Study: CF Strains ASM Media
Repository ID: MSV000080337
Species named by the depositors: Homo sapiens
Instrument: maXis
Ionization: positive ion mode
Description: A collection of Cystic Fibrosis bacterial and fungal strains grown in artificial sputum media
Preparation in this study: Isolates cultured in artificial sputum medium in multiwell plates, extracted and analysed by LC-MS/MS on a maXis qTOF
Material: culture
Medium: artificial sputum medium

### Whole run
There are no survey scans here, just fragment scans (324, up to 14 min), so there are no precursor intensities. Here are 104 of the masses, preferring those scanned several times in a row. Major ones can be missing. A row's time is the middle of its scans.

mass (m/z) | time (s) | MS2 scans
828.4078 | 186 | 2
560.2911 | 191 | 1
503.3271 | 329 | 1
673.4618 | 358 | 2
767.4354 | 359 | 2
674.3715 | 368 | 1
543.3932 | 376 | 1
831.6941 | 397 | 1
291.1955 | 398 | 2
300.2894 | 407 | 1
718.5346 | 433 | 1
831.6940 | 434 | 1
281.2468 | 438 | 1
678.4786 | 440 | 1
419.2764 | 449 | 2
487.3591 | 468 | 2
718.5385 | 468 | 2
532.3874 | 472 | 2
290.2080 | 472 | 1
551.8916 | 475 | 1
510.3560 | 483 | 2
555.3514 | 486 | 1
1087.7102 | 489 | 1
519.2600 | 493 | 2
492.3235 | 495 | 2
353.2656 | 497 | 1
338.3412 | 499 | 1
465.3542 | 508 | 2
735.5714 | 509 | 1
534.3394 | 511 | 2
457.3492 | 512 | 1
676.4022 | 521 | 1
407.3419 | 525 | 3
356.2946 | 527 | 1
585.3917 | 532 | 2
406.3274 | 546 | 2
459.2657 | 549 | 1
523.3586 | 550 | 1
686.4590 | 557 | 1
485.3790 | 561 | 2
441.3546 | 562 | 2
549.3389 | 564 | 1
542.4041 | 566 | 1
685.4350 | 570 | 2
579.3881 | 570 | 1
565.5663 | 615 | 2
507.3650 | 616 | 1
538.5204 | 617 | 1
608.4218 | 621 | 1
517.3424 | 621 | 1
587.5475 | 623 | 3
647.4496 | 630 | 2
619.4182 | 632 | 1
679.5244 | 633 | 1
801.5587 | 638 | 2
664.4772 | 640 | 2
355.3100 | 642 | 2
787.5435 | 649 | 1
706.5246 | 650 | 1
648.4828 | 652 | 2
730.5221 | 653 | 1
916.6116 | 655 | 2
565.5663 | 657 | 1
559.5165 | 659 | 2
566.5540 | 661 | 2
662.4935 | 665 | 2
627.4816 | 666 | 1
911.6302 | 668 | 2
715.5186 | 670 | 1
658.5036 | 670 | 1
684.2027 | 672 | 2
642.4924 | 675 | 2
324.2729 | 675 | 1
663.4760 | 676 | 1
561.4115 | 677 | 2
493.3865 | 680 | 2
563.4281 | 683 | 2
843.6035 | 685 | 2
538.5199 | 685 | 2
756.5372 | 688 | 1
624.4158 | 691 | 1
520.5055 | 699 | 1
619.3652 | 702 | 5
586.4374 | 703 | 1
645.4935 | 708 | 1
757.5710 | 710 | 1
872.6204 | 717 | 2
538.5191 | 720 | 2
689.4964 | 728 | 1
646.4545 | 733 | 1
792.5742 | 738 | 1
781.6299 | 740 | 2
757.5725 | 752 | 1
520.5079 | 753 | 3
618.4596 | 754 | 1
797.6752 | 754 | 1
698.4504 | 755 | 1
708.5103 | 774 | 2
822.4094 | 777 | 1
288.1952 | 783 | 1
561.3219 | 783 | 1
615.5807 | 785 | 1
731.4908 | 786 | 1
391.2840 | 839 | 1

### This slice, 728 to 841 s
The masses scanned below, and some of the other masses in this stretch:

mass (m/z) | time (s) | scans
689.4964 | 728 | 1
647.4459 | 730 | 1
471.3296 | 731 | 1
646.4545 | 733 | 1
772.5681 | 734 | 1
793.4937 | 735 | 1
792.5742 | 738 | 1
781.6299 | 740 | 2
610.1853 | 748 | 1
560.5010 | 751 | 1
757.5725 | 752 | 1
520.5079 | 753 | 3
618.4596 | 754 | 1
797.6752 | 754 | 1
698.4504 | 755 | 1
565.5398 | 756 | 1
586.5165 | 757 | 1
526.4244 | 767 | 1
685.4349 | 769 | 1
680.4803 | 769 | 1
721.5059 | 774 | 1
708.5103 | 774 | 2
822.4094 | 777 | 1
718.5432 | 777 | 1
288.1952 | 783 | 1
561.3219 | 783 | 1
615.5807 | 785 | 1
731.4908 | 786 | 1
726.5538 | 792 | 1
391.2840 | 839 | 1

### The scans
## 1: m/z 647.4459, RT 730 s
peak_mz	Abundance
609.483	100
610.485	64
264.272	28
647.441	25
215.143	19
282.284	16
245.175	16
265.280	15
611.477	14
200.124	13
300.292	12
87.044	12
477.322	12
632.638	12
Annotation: By mass alone: 87.044 C4H7O2+.

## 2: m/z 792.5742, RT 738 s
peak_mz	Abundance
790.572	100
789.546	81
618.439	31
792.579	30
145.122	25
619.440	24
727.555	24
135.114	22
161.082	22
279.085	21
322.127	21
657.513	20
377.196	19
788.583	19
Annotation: Tentative composition C42H83NO10P+. (p = 0.74).
Assigned peaks:
727.555: C38H80O10P+ (loss of C4H3N)
657.513: C41H69O6+
618.439: C29H65NO10P+ (loss of C13H18)
145.122: C8H17O2+

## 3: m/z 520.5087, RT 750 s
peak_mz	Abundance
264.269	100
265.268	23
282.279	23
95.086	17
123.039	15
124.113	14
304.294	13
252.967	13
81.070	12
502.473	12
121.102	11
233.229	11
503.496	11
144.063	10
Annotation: Cer 18:1;O2/16:0, C34H67NO3, [M+H-H2O]+; ceramide by its class-specific fragments.
Assigned peaks:
282.279: C18H36NO+
264.269: C18H34N+
124.113: C8H14N+
121.102: C9H13+
95.086: C7H11+
81.070: C6H9+

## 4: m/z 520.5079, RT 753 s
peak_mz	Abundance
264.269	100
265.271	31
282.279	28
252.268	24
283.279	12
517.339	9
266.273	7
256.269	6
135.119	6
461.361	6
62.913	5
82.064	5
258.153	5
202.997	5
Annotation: Level 3: Cer 18:1;O2/16:0 | C34H67NO3 | [M+H-H2O]+. Double-bond positions are not determined.
Assigned peaks:
282.279: C18H36NO+
264.269: C18H34N+
252.268: C17H34N+
82.064: C5H8N+

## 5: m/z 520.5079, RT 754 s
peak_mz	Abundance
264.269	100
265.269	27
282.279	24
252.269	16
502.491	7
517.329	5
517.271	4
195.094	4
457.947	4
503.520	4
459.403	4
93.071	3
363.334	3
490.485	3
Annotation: Cer 18:1;O2/16:0, C34H67NO3, [M+H-H2O]+; ceramide by its class-specific fragments.
Assigned peaks:
282.279: C18H36NO+
264.269: C18H34N+
252.269: C17H34N+

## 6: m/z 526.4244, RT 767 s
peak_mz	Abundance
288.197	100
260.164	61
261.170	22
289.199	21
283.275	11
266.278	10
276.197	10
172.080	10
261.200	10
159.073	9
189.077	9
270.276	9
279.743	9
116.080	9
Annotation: Tentative composition C34H56NO3+. This scan alone may not settle the call. (p = 0.85).
Assigned peaks:
288.197: C18H26NO2+
276.197: C17H26NO2+
260.164: C16H22NO2+

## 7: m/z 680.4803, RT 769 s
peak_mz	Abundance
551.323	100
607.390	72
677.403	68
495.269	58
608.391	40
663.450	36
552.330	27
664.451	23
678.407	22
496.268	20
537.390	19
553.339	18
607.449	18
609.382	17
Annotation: Tentative composition C42H67NO4P+.

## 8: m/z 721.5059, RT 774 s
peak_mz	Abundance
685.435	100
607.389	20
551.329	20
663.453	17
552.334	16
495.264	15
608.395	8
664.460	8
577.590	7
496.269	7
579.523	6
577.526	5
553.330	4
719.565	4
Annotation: Tentative composition C44H70N2O4P+. This ion alone may not settle the call. Some main peaks are unassigned, so the spectrum may be mixed.

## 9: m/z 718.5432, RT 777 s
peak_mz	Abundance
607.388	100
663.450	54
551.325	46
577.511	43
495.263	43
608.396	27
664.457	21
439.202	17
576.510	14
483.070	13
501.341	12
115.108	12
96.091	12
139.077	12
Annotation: Tentative composition C39H77NO8P+. This scan alone may not settle the call. Some main peaks are unassigned, so the spectrum may be mixed.

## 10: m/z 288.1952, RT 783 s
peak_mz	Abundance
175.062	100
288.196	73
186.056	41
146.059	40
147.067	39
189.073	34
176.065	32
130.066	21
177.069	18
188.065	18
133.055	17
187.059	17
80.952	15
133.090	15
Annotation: Ion formula C18H26NO2+; adduct and structure open.

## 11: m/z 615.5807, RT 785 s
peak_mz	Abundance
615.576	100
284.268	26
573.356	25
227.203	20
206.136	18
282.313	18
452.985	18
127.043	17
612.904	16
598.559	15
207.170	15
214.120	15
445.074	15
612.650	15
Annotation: Tentative composition C38H76N2NaO2+. This ion alone may not settle the call.

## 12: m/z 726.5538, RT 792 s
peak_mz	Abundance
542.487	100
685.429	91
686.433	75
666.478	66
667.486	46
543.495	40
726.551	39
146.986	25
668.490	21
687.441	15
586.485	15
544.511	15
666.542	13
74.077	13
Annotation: Unassigned.

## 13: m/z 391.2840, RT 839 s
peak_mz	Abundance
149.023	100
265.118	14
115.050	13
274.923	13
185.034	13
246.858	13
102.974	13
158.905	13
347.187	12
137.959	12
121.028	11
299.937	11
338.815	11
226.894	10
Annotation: Tentative composition C24H39O4+. Some main peaks are unassigned, so the spectrum may be mixed.

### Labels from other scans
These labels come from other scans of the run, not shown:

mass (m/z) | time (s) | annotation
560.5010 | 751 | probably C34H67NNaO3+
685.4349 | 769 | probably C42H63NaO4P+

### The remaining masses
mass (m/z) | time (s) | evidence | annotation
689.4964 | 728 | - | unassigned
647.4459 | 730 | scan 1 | unassigned
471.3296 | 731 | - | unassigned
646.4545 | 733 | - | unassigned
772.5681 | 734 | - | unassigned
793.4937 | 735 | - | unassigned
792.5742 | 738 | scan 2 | tentatively C42H83NO10P+
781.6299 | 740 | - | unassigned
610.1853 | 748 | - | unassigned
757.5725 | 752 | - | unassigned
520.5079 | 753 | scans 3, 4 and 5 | Cer 18:1;O2/16:0, C34H67NO3 [M+H-H2O]+
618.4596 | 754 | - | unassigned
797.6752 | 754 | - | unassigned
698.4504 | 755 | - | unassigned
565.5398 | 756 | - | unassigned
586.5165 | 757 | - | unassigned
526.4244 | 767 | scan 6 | tentatively C34H56NO3+
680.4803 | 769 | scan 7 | tentatively C42H67NO4P+
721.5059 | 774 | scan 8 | tentatively C44H70N2O4P+ (the spectrum may be mixed)
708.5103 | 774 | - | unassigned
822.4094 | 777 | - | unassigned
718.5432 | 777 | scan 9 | tentatively C39H77NO8P+ (the spectrum may be mixed)
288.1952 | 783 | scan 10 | probably C18H26NO2+
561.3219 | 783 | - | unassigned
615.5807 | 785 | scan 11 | tentatively C38H76N2NaO2+
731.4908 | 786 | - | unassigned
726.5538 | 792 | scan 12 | unassigned
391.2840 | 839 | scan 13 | tentatively C24H39O4+ (the spectrum may be mixed)